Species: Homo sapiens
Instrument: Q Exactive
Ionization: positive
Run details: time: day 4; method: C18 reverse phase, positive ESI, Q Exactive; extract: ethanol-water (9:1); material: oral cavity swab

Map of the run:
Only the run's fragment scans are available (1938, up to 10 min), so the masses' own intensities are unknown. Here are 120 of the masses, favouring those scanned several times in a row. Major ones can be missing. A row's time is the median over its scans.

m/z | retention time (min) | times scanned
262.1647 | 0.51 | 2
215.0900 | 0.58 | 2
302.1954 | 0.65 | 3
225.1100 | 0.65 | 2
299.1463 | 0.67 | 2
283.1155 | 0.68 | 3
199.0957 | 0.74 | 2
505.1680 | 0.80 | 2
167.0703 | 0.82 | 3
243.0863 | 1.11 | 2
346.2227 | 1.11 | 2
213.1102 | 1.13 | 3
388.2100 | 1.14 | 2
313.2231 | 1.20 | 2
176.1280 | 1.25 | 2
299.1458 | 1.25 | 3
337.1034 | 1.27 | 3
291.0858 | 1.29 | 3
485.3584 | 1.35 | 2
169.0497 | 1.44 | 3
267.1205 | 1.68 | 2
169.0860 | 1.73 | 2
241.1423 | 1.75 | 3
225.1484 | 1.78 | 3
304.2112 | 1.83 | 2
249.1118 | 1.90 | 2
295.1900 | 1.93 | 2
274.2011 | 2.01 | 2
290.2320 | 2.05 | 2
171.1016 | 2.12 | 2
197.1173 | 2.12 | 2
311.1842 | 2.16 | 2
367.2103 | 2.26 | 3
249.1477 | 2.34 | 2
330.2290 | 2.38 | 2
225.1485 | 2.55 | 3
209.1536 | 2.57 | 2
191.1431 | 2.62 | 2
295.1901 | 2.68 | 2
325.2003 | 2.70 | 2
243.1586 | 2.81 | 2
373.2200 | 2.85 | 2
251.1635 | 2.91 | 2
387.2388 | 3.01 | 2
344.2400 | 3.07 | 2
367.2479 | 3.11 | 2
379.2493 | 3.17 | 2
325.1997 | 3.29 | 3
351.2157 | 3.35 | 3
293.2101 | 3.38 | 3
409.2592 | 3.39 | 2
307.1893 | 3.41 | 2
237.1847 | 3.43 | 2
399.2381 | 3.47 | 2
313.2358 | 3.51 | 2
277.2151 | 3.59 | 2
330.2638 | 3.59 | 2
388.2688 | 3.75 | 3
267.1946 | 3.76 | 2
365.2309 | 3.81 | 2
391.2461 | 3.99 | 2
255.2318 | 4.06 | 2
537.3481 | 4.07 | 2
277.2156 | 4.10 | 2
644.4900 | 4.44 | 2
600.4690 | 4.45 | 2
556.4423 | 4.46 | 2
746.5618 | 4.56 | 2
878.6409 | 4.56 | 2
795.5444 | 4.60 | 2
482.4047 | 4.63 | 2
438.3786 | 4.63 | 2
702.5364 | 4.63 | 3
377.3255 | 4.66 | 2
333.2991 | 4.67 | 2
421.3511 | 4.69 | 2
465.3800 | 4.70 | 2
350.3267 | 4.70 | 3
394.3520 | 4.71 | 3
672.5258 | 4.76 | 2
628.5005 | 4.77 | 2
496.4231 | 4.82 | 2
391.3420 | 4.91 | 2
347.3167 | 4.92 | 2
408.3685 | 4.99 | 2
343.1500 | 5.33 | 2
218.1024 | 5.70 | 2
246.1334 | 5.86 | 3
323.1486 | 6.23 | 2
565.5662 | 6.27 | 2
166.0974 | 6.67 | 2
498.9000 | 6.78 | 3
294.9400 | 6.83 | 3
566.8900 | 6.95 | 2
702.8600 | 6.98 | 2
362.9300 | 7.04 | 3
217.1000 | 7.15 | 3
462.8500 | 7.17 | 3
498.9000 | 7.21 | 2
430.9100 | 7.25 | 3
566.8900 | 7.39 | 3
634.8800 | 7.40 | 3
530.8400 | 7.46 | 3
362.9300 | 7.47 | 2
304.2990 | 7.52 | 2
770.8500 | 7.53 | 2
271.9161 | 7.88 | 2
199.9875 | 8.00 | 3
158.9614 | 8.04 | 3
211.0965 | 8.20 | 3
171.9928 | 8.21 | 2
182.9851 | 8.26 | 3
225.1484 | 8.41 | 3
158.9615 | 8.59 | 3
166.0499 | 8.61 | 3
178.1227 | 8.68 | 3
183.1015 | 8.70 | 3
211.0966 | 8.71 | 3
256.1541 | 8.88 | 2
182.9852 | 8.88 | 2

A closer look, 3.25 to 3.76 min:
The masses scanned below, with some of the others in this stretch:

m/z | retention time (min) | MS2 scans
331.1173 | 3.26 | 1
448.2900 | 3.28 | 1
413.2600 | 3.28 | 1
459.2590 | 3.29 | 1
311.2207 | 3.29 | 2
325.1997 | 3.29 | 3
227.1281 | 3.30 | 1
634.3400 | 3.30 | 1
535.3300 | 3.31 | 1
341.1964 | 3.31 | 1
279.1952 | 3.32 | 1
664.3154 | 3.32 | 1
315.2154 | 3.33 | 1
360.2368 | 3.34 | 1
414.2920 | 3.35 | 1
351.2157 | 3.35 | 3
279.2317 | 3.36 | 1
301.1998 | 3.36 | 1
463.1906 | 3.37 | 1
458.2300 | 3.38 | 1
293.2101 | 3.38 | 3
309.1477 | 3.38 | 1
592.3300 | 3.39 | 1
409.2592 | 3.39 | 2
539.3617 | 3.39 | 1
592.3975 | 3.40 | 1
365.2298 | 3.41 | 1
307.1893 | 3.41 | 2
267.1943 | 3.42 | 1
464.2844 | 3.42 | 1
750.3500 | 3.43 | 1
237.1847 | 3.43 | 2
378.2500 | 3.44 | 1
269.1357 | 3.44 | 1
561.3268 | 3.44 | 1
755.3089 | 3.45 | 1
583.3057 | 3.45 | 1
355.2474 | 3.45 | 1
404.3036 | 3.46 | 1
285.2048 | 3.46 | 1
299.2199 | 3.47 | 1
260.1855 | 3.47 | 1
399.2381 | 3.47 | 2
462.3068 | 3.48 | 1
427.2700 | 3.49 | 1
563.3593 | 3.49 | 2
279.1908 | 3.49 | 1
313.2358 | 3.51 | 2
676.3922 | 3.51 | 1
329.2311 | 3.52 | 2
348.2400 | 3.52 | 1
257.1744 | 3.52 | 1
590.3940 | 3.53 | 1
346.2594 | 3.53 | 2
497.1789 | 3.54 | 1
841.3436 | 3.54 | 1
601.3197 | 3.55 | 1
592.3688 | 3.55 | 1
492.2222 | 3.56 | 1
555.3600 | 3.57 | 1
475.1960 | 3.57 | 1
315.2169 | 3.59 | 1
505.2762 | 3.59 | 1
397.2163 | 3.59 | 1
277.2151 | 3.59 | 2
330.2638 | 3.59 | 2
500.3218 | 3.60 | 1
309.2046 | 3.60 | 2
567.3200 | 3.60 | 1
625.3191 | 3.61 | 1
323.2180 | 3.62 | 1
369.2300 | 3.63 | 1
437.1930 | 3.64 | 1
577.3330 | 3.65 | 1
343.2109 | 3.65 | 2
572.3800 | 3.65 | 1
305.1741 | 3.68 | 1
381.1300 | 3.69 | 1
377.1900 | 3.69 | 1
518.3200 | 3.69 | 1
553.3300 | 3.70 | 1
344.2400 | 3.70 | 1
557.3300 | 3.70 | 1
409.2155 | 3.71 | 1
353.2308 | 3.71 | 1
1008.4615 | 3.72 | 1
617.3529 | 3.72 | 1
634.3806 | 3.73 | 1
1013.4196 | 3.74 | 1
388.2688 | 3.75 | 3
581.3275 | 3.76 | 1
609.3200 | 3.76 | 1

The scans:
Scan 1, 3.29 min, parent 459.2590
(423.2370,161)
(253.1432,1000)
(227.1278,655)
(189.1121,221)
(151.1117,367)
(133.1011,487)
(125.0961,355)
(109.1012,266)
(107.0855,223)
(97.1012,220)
Composition C23H39O9+; not identified further. Estimated probability 0.96.
Fragment ions:
- 423.2370 C23H35O7+ loss of 2 H2O
- 253.1432 C14H21O4+
- 227.1278 C12H19O4+
- 189.1121 C9H17O4+
- 151.1117 C10H15O+
- 133.1011 C10H13+
- 109.1012 C8H13+
- 107.0855 C8H11+
- 97.1012 C7H13+

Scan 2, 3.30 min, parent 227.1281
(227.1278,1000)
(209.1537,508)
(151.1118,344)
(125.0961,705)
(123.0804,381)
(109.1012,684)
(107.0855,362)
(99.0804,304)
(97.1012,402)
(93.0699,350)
Composition C12H19O4+; not identified further. Possibly formed in the source. Estimated probability 1.00.
Fragment ions:
- 227.1278 C12H19O4+ precursor
- 151.1118 C10H15O+ loss of C2H4O3
- 109.1012 C8H13+ loss of C4H6O4
- 107.0855 C8H11+ loss of C4H8O4
- 99.0804 C6H11O+ loss of C6H8O3
- 97.1012 C7H13+ loss of C5H6O4
- 93.0699 C7H9+ loss of C5H10O4

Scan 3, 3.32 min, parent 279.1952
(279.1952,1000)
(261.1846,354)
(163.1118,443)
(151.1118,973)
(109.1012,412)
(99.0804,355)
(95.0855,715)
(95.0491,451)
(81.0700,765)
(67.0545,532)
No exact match. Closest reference: FA 18:3;O ([M+H]+ 295.2268), shifted by -16.0313 (-CH4). (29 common, 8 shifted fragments) Likely C17H26O3, observed as [M+H]+. The link is tentative.
Fragment ions:
- 279.1952 C17H27O3+ precursor
- 261.1846 C17H25O2+ loss of H2O
- 163.1118 C11H15O+ loss of C6H12O2
- 151.1118 C10H15O+ loss of C7H12O2
- 109.1012 C8H13+ loss of C9H14O3
- 99.0804 C6H11O+ loss of C11H16O2
- 95.0855 C7H11+ loss of C10H16O3
- 95.0491 C6H7O+ loss of C11H20O2
- 81.0700 C6H9+ loss of C11H18O3
- 67.0545 C5H7+

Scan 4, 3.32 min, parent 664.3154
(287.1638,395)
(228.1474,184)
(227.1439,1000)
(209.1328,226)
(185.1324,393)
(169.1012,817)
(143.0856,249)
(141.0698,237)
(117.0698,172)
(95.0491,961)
C30H50NO15+; most likely C30H46O15 as [M+NH4]+. No structure assigned. Estimated probability 0.92.
Fragment ions:
- 287.1638 C18H23O3+
- 227.1439 C16H19O+
- 209.1328 C16H17+
- 185.1324 C14H17+
- 169.1012 C13H13+
- 143.0856 C11H11+
- 141.0698 C11H9+
- 117.0698 C9H9+
- 95.0491 C6H7O+

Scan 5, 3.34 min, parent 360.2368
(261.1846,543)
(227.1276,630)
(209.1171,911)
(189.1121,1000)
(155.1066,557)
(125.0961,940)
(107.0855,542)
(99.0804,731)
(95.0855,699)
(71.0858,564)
Composition C18H34NO6+; not identified further. Estimated probability 0.98.
Fragment ions:
- 261.1846 C17H25O2+
- 227.1276 C12H19O4+ loss of C6H15NO2
- 189.1121 C9H17O4+ loss of C9H17NO2
- 155.1066 C9H15O2+
- 107.0855 C8H11+
- 99.0804 C6H11O+
- 95.0855 C7H11+
- 71.0858 C5H11+

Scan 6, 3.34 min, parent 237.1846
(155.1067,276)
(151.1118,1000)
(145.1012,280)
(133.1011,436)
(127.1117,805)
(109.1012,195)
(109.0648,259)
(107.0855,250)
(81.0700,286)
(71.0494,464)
Composition C15H25O2+; not identified further. Estimated probability 1.00.
Fragment ions:
- 155.1067 C9H15O2+ loss of C6H10
- 151.1118 C10H15O+ loss of C5H10O
- 133.1011 C10H13+ loss of C5H12O2
- 127.1117 C8H15O+ loss of C7H10O
- 109.1012 C8H13+ loss of C7H12O2
- 109.0648 C7H9O+ loss of C8H16O
- 107.0855 C8H11+ loss of C7H14O2
- 81.0700 C6H9+ loss of C9H16O2
- 71.0494 C4H7O+ loss of C11H18O

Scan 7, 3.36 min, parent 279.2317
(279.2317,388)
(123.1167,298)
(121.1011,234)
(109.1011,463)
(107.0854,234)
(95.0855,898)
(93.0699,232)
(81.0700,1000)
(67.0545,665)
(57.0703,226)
Composition C18H31O2+; not identified further. Estimated probability 1.00. Likely class: Fatty Acyls.
Fragment ions:
- 279.2317 C18H31O2+ precursor
- 123.1167 C9H15+ loss of C9H16O2
- 109.1011 C8H13+ loss of C10H18O2
- 107.0854 C8H11+ loss of C10H20O2
- 95.0855 C7H11+ loss of C11H20O2
- 93.0699 C7H9+ loss of C11H22O2
- 81.0700 C6H9+ loss of C12H22O2
- 67.0545 C5H7+
- 57.0703 C4H9+

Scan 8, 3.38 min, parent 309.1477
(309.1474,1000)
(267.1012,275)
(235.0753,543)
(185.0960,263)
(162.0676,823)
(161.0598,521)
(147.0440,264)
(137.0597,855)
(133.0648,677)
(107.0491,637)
Composition C20H21O3+; not identified further. Estimated probability 0.98.
Fragment ions:
- 309.1474 C20H21O3+ precursor
- 267.1012 C17H15O3+ loss of C3H6
- 235.0753 C16H11O2+ loss of C4H10O
- 185.0960 C13H13O+ loss of C7H8O2
- 162.0676 C10H10O2+•
- 161.0598 C10H9O2+ loss of C10H12O
- 147.0440 C9H7O2+ loss of C11H14O
- 137.0597 C8H9O2+ loss of C12H12O
- 133.0648 C9H9O+ loss of C11H12O2
- 107.0491 C7H7O+

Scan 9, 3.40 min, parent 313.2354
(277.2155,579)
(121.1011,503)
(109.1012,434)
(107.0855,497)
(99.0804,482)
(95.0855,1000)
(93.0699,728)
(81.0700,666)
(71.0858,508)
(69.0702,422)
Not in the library, but it fragments like FA 18:3;O offset by +18.0106 = +H2O. 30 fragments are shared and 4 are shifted. That gives C18H33O4+. The scaffold is a hypothesis.
Fragment ions:
- 277.2155 C18H29O2+ loss of 2 H2O
- 109.1012 C8H13+
- 107.0855 C8H11+
- 99.0804 C6H11O+
- 95.0855 C7H11+
- 93.0699 C7H9+
- 81.0700 C6H9+
- 71.0858 C5H11+
- 69.0702 C5H9+

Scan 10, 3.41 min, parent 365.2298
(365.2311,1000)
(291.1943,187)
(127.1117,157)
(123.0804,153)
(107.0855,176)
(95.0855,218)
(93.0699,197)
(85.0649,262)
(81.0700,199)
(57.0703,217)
Composition C21H33O5+; not identified further. Estimated probability 1.00.
Fragment ions:
- 365.2311 C21H33O5+ precursor
- 291.1943 C18H27O3+ loss of C3H6O2
- 127.1117 C8H15O+
- 107.0855 C8H11+
- 95.0855 C7H11+
- 93.0699 C7H9+
- 85.0649 C5H9O+
- 81.0700 C6H9+
- 57.0703 C4H9+

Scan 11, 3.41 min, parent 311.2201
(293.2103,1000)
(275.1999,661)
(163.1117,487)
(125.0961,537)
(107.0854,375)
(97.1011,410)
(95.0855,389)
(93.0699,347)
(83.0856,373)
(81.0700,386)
Composition C18H31O4+; not identified further. Estimated probability 0.99.
Fragment ions:
- 293.2103 C18H29O3+ loss of H2O
- 275.1999 C18H27O2+ loss of 2 H2O
- 163.1117 C11H15O+ loss of C7H16O3
- 107.0854 C8H11+
- 97.1011 C7H13+
- 95.0855 C7H11+
- 93.0699 C7H9+
- 83.0856 C6H11+
- 81.0700 C6H9+

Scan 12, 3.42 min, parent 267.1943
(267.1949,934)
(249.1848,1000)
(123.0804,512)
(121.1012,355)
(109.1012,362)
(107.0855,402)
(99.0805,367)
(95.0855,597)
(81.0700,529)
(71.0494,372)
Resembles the [M+H-H2O]+ spectrum of FA 18:3;O2 (m/z 293.2111); the precursor differs by -C2H2. 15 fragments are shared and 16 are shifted. That gives C16H27O3+. The link is tentative.
Fragment ions:
- 267.1949 C16H27O3+ precursor
- 249.1848 C16H25O2+ loss of H2O
- 109.1012 C8H13+ loss of C8H14O3
- 107.0855 C8H11+ loss of C8H16O3
- 99.0805 C6H11O+ loss of C10H16O2
- 95.0855 C7H11+ loss of C9H16O3
- 81.0700 C6H9+ loss of C10H18O3
- 71.0494 C4H7O+ loss of C12H20O2

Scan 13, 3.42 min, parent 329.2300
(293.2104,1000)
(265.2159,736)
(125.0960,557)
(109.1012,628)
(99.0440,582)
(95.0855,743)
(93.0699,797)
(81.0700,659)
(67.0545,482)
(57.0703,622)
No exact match. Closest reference: Nephromopsic acid, CCCCCCCCCCCCCC1OC(=O)C(C)C1C(=O)O ([M+H]+ 327.2530), shifted by +1.9793 (+O -CH2). (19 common, 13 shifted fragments) So [M+H]+ of C18H32O5. The formula is firmer than the structure.
Fragment ions:
- 293.2104 C18H29O3+ loss of 2 H2O
- 265.2159 C17H29O2+ loss of CH2O2 + H2O
- 109.1012 C8H13+
- 99.0440 C5H7O2+
- 95.0855 C7H11+
- 93.0699 C7H9+
- 81.0700 C6H9+
- 67.0545 C5H7+
- 57.0703 C4H9+

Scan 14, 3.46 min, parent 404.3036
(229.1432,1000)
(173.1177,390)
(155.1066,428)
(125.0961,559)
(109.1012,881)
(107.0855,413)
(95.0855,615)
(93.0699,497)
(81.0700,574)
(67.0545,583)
C21H42NO6+; most likely C21H38O6 as [M+NH4]+. No structure assigned. Estimated probability 0.95.
Fragment ions:
- 229.1432 C12H21O4+ loss of C9H21NO2
- 173.1177 C9H17O3+
- 155.1066 C9H15O2+
- 109.1012 C8H13+
- 107.0855 C8H11+
- 95.0855 C7H11+
- 93.0699 C7H9+
- 81.0700 C6H9+
- 67.0545 C5H7+

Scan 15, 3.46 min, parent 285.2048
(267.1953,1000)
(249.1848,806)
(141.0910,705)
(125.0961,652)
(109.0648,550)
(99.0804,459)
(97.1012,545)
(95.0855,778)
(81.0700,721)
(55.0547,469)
Composition C16H29O4+; not identified further. Estimated probability 0.99.
Fragment ions:
- 267.1953 C16H27O3+ loss of H2O
- 249.1848 C16H25O2+ loss of 2 H2O
- 141.0910 C8H13O2+ loss of C8H16O2
- 109.0648 C7H9O+ loss of C9H20O3
- 99.0804 C6H11O+ loss of C10H18O3
- 97.1012 C7H13+ loss of C9H16O4
- 95.0855 C7H11+ loss of C9H18O4
- 81.0700 C6H9+
- 55.0547 C4H7+

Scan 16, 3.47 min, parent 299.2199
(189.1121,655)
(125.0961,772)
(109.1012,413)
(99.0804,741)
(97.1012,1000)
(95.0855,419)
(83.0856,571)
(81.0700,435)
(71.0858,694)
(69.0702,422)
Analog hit: FA 18:2;O | [M+H]+ | delta +1.9793 | +O -CH2. 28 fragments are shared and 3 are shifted. Likely C17H30O4, observed as [M+H]+. Treat the relationship as a lead only.
Fragment ions:
- 189.1121 C9H17O4+ loss of C8H14
- 109.1012 C8H13+ loss of C9H18O4
- 99.0804 C6H11O+
- 97.1012 C7H13+
- 95.0855 C7H11+
- 83.0856 C6H11+
- 81.0700 C6H9+
- 71.0858 C5H11+
- 69.0702 C5H9+

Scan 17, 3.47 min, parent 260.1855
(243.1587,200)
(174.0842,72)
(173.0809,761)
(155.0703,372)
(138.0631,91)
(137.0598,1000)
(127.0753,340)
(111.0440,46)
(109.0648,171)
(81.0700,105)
C13H26NO4+; most likely C13H22O4 as [M+NH4]+. No structure assigned. Estimated probability 0.99.
Fragment ions:
- 243.1587 C13H23O4+ loss of NH3
- 173.0809 C8H13O4+ loss of C5H13N
- 137.0598 C8H9O2+
- 127.0753 C7H11O2+ loss of C6H15NO2
- 111.0440 C6H7O2+
- 109.0648 C7H9O+
- 81.0700 C6H9+ loss of C7H17NO4

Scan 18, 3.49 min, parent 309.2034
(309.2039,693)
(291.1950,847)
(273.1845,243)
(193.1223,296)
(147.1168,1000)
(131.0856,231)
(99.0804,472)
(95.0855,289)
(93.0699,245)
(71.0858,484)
Composition C18H29O4+; not identified further. Estimated probability 1.00.
Fragment ions:
- 309.2039 C18H29O4+ precursor
- 291.1950 C18H27O3+ loss of H2O
- 273.1845 C18H25O2+ loss of 2 H2O
- 193.1223 C12H17O2+ loss of C6H12O2
- 147.1168 C11H15+ loss of C7H14O4
- 131.0856 C10H11+ loss of C8H18O4
- 99.0804 C6H11O+
- 95.0855 C7H11+
- 93.0699 C7H9+
- 71.0858 C5H11+

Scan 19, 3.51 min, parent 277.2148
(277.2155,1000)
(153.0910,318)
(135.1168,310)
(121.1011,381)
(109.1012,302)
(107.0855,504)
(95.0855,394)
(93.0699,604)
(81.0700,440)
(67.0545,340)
Composition C18H29O2+; not identified further. Estimated probability 1.00.
Fragment ions:
- 277.2155 C18H29O2+ precursor
- 153.0910 C9H13O2+ loss of C9H16
- 135.1168 C10H15+ loss of C8H14O2
- 109.1012 C8H13+ loss of C10H16O2
- 107.0855 C8H11+ loss of C10H18O2
- 95.0855 C7H11+ loss of C11H18O2
- 93.0699 C7H9+ loss of C11H20O2
- 81.0700 C6H9+ loss of C12H20O2
- 67.0545 C5H7+

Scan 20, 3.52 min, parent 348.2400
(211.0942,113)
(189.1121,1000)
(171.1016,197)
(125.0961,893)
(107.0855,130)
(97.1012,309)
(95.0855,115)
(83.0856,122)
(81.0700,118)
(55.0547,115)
C17H34NO6+; most likely C17H30O6 as [M+NH4]+. No structure assigned. Estimated probability 0.95.
Fragment ions:
- 189.1121 C9H17O4+ loss of C8H17NO2
- 171.1016 C9H15O3+ loss of C8H19NO3
- 107.0855 C8H11+
- 97.1012 C7H13+
- 95.0855 C7H11+
- 83.0856 C6H11+
- 81.0700 C6H9+
- 55.0547 C4H7+

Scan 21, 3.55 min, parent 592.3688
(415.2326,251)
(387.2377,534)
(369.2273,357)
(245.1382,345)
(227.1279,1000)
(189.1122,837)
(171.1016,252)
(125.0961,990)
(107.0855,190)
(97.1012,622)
C29H54NO11+; most likely C29H50O11 as [M+NH4]+. No structure assigned. Estimated probability 1.00.
Fragment ions:
- 415.2326 C21H35O8+ loss of C8H19NO3
- 387.2377 C20H35O7+
- 369.2273 C20H33O6+
- 245.1382 C12H21O5+
- 227.1279 C12H19O4+
- 189.1122 C9H17O4+
- 171.1016 C9H15O3+
- 107.0855 C8H11+
- 97.1012 C7H13+

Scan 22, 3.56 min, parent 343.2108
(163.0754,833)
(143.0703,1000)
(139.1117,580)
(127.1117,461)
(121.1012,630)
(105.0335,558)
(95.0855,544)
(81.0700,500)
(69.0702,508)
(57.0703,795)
Composition C18H31O6+; not identified further. Estimated probability 0.93.
Fragment ions:
- 163.0754 C10H11O2+
- 143.0703 C7H11O3+
- 139.1117 C9H15O+
- 127.1117 C8H15O+
- 105.0335 C7H5O+
- 95.0855 C7H11+
- 81.0700 C6H9+
- 69.0702 C5H9+
- 57.0703 C4H9+

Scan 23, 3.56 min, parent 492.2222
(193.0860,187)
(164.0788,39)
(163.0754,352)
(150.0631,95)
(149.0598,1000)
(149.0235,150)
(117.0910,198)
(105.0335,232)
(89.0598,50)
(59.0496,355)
C25H34NO9+; most likely C25H30O9 as [M+NH4]+. No structure assigned. Estimated probability 0.99.
Fragment ions:
- 193.0860 C11H13O3+
- 163.0754 C10H11O2+
- 149.0598 C9H9O2+
- 149.0235 C8H5O3+
- 117.0910 C6H13O2+
- 105.0335 C7H5O+
- 89.0598 C4H9O2+
- 59.0496 C3H7O+

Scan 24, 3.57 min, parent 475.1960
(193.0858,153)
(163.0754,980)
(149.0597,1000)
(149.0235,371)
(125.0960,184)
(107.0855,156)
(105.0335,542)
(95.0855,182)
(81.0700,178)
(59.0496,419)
Appears at about the same time as scan 23, and together they fit one molecule, C25H30O9, as [M+NH4]+ there and [M+H]+ here. [M+H]+ of C25H30O9; a weak lead is O=C(OCCOCCOCCOCCOCCOC(=O)c1ccccc1)C(=O)c1ccccc1 or something close to it. Estimated probability 0.50.
Ranked candidates for C25H30O9 [M+H]+:
- 0.16 O=C(OCCOCCOCCOCCOCCOC(=O)c1ccccc1)C(=O)c1ccccc1
- 0.84 none of these
Fragment ions:
- 193.0858 C11H13O3+
- 163.0754 C10H11O2+
- 149.0597 C9H9O2+
- 149.0235 C8H5O3+
- 107.0855 C8H11+
- 105.0335 C7H5O+
- 95.0855 C7H11+
- 81.0700 C6H9+
- 59.0496 C3H7O+

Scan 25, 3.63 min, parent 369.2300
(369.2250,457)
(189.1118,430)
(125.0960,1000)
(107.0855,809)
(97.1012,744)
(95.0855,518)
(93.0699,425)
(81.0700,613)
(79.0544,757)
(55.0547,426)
Composition C20H33O6+; not identified further. This ion alone may not settle the call. Estimated probability 0.94.
Fragment ions:
- 369.2250 C20H33O6+ precursor
- 189.1118 C9H17O4+ loss of C11H16O2
- 107.0855 C8H11+
- 97.1012 C7H13+
- 95.0855 C7H11+
- 93.0699 C7H9+
- 81.0700 C6H9+
- 79.0544 C6H7+
- 55.0547 C4H7+

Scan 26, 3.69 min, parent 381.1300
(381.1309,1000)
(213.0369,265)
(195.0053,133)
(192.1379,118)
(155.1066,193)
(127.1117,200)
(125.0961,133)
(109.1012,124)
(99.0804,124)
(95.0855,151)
Tentative composition C20H22NaO6+. Estimated probability 0.65.
Fragment ions:
- 381.1309 C20H22NaO6+ precursor
- 213.0369 C7H10NaO6+ loss of C13H12
- 155.1066 C9H15O2+
- 127.1117 C8H15O+
- 109.1012 C8H13+
- 99.0804 C6H11O+
- 95.0855 C7H11+

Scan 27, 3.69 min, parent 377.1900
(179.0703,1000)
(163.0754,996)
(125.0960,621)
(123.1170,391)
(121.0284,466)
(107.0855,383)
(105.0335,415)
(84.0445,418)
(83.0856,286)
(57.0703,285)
Low-mass fragments fit 123.1170 C9H15+, 107.0855 C8H11+, 84.0445 C4H6NO+, 83.0856 C6H11+, 57.0703 C4H9+. Commonly read as 84.0445 (glutamate or glutamine fragment), though other structures fit. No confident formula. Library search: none.

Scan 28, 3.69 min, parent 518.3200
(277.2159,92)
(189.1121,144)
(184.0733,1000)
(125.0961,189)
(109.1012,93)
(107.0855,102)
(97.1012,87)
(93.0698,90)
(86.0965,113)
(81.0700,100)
Tentative composition C26H49NO7P+. A better scan would help confirm this. Estimated probability 0.68.
Fragment ions:
- 277.2159 C18H29O2+
- 189.1121 C9H17O4+
- 184.0733 C5H15NO4P+
- 109.1012 C8H13+
- 107.0855 C8H11+
- 97.1012 C7H13+
- 93.0698 C7H9+
- 86.0965 C5H12N+
- 81.0700 C6H9+

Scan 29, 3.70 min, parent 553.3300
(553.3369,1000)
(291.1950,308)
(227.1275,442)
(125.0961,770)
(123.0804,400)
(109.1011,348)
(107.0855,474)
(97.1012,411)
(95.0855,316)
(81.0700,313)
Low-mass fragments fit 109.1011 C8H13+, 107.0855 C8H11+, 97.1012 C7H13+, 95.0855 C7H11+, 81.0700 C6H9+. Tentative formulas, best first: C37H45O4+, score 0.25. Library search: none.

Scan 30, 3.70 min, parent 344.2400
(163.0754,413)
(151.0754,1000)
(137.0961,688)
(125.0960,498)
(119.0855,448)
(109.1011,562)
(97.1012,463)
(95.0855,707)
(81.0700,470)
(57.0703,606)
Low-mass fragments fit 119.0855 C9H11+, 109.1011 C8H13+, 97.1012 C7H13+, 95.0855 C7H11+, 81.0700 C6H9+, 57.0703 C4H9+. No confident formula. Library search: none.

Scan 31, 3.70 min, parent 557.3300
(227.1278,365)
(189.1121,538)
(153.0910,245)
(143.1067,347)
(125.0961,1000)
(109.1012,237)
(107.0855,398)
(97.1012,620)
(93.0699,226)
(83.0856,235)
Tentative composition C29H49O10+. This ion alone may not settle the call. Estimated probability 0.70.
Fragment ions:
- 227.1278 C12H19O4+
- 189.1121 C9H17O4+
- 153.0910 C9H13O2+
- 143.1067 C8H15O2+
- 109.1012 C8H13+
- 107.0855 C8H11+
- 97.1012 C7H13+
- 93.0699 C7H9+
- 83.0856 C6H11+

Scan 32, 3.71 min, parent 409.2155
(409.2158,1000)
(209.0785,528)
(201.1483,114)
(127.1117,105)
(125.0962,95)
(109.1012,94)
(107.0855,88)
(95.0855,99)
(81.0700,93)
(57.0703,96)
Low-mass fragments fit 109.1012 C8H13+, 107.0855 C8H11+, 95.0855 C7H11+, 81.0700 C6H9+, 57.0703 C4H9+. No confident formula. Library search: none.

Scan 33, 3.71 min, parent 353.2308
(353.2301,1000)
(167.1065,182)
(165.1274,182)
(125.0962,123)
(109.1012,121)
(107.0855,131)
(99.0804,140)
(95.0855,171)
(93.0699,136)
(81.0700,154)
Tentative composition C20H33O5+. Estimated probability 0.74.
Fragment ions:
- 353.2301 C20H33O5+ precursor
- 167.1065 C10H15O2+ loss of C10H18O3
- 165.1274 C11H17O+ loss of C9H16O4
- 109.1012 C8H13+
- 107.0855 C8H11+
- 99.0804 C6H11O+
- 95.0855 C7H11+
- 93.0699 C7H9+
- 81.0700 C6H9+

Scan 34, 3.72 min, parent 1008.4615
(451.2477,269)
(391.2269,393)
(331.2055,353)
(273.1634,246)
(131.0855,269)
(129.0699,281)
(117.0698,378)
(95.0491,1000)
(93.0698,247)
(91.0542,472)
Low-mass fragments fit 131.0855 C10H11+, 129.0699 C10H9+, 117.0698 C9H9+, 93.0698 C7H9+, 91.0542 C7H7+. Commonly read as 91.0542 (benzyl or tropylium), though other structures fit. No confident formula. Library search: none.

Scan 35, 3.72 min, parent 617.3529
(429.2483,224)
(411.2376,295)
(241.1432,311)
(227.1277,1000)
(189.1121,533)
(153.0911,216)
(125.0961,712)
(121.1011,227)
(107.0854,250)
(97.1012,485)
Tentative composition C31H53O12+.
Fragment ions:
- 429.2483 C22H37O8+ loss of C9H16O4
- 411.2376 C22H35O7+
- 241.1432 C13H21O4+
- 227.1277 C12H19O4+
- 189.1121 C9H17O4+
- 153.0911 C9H13O2+
- 107.0854 C8H11+
- 97.1012 C7H13+

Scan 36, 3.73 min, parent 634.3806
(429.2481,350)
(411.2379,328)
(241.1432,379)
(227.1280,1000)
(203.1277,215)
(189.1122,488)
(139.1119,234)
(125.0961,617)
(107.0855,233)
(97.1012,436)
Tentative composition C31H56NO12+.
Fragment ions:
- 429.2481 C22H37O8+
- 411.2379 C22H35O7+
- 241.1432 C13H21O4+
- 227.1280 C12H19O4+
- 203.1277 C10H19O4+
- 189.1122 C9H17O4+
- 139.1119 C9H15O+
- 107.0855 C8H11+
- 97.1012 C7H13+

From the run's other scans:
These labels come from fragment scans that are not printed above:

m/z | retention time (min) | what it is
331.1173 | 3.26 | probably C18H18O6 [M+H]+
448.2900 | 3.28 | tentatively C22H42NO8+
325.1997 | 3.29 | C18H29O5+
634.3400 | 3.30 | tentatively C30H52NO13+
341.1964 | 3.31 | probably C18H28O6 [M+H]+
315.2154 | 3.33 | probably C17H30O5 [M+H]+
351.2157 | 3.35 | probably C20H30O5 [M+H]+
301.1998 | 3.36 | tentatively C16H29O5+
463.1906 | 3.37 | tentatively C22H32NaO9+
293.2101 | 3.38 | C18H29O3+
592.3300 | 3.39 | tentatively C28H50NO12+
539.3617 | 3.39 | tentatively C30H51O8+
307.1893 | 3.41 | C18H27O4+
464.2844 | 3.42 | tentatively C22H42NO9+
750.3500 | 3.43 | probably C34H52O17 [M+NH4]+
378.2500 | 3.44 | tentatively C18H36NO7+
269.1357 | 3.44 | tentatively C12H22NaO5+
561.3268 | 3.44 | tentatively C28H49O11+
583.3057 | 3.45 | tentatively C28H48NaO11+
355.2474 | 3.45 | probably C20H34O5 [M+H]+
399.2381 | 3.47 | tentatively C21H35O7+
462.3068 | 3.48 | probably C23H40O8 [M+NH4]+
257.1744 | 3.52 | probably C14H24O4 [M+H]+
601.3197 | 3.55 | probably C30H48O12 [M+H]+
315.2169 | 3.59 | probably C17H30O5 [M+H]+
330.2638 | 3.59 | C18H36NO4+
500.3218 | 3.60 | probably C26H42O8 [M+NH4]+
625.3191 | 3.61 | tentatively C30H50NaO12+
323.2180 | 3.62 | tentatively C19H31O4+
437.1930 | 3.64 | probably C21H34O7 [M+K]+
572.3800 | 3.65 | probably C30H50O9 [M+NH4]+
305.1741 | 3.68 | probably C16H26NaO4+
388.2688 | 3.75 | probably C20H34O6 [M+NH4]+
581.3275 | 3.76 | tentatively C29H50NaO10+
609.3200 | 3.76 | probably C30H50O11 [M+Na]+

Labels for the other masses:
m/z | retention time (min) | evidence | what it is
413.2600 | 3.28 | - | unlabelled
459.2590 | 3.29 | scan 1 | C23H39O9+
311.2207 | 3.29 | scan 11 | C18H31O4+
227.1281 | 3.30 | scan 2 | C12H19O4+
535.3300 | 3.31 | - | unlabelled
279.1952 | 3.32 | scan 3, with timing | probably [M+H-2H2O]+ of the molecule that gives 315.2154 (C17H30O5)
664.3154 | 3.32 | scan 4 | probably C30H46O15 [M+NH4]+
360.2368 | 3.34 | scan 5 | C18H34NO6+
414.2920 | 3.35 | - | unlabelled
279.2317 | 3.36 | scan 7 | C18H31O2+
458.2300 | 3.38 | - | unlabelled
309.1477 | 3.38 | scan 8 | C20H21O3+
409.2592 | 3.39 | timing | probably [M+Na]+ of the molecule that gives 404.3036 (C21H38O6)
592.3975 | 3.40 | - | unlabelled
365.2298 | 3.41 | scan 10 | C21H33O5+
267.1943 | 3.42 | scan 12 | C16H27O3+
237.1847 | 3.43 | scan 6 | C15H25O2+
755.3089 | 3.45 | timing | probably [M+Na]+ of the molecule that gives 750.3500 (C34H52O17)
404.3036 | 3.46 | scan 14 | probably C21H38O6 [M+NH4]+
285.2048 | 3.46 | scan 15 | C16H29O4+
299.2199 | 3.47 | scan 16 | probably C17H30O4 [M+H]+
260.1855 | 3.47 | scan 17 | probably C13H22O4 [M+NH4]+
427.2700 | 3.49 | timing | probably [M+H-H2O]+ of the molecule that gives 462.3068 (C23H40O8)
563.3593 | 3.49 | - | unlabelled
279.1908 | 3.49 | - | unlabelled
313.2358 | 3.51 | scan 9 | C18H33O4+
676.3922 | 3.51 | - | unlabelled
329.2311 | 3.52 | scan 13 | probably C18H32O5 [M+H]+
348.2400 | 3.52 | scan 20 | probably C17H30O6 [M+NH4]+
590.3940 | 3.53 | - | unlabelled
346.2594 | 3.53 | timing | probably [M+NH4]+ of the molecule that gives 329.2311 (C18H32O5)
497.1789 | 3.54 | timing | probably [M+Na]+ of the molecule that gives 475.1960 (C25H30O9), usually a lab contaminant
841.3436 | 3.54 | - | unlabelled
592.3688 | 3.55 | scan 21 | probably C29H50O11 [M+NH4]+
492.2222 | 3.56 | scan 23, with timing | probably [M+NH4]+ of the molecule that gives 475.1960 (C25H30O9), usually a lab contaminant
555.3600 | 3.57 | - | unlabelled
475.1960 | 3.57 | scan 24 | tentatively O=C(OCCOCCOCCOCCOCCOC(=O)c1ccccc1)C(=O)c1ccccc1 or an isomer, C25H30O9 [M+H]+, usually a lab contaminant
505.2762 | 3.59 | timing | probably [M+Na]+ of the molecule that gives 500.3218 (C26H42O8)
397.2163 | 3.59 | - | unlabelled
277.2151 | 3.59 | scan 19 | C18H29O2+
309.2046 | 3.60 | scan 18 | C18H29O4+
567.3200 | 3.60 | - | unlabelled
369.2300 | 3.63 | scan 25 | probably C20H33O6+
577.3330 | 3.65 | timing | probably [M+Na]+ of the molecule that gives 572.3800 (C30H50O9)
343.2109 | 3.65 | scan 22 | C18H31O6+
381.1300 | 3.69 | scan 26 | tentatively C20H22NaO6+
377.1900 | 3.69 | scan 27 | unlabelled
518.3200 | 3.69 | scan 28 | tentatively C26H49NO7P+
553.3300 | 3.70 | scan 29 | unlabelled
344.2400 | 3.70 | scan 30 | unlabelled
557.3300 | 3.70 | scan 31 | tentatively C29H49O10+
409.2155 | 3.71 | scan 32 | unlabelled
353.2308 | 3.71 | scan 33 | tentatively C20H33O5+
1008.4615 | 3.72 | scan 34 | unlabelled
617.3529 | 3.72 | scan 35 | tentatively C31H53O12+
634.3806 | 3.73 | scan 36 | tentatively C31H56NO12+
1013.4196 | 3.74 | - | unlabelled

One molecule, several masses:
- At 3.33 min, 2 masses probably come from one molecule, C17H30O5: 315.2154 [M+H]+ and 279.1952 [M+H-2H2O]+.
- At 3.43 min, 2 masses probably come from one molecule, C34H52O17: 750.3500 [M+NH4]+ and 755.3089 [M+Na]+.
- At 3.46 min, 2 masses probably come from one molecule, C21H38O6: 404.3036 [M+NH4]+ and 409.2592 [M+Na]+.
- At 3.48 min, 2 masses probably come from one molecule, C23H40O8: 462.3068 [M+NH4]+ and 427.2700 [M+H-H2O]+.
- At 3.52 min, 2 masses probably come from one molecule, C18H32O5: 329.2311 [M+H]+ and 346.2594 [M+NH4]+.
- At 3.57 min, 3 masses probably come from one molecule, tentatively O=C(OCCOCCOCCOCCOCCOC(=O)c1ccccc1)C(=O)c1ccccc1 or an isomer (C25H30O9), usually a lab contaminant: 475.1960 [M+H]+, 497.1789 [M+Na]+ and 492.2222 [M+NH4]+.
- At 3.60 min, 2 masses probably come from one molecule, C26H42O8: 500.3218 [M+NH4]+ and 505.2762 [M+Na]+.
- At 3.65 min, 2 masses probably come from one molecule, C30H50O9: 572.3800 [M+NH4]+ and 577.3330 [M+Na]+.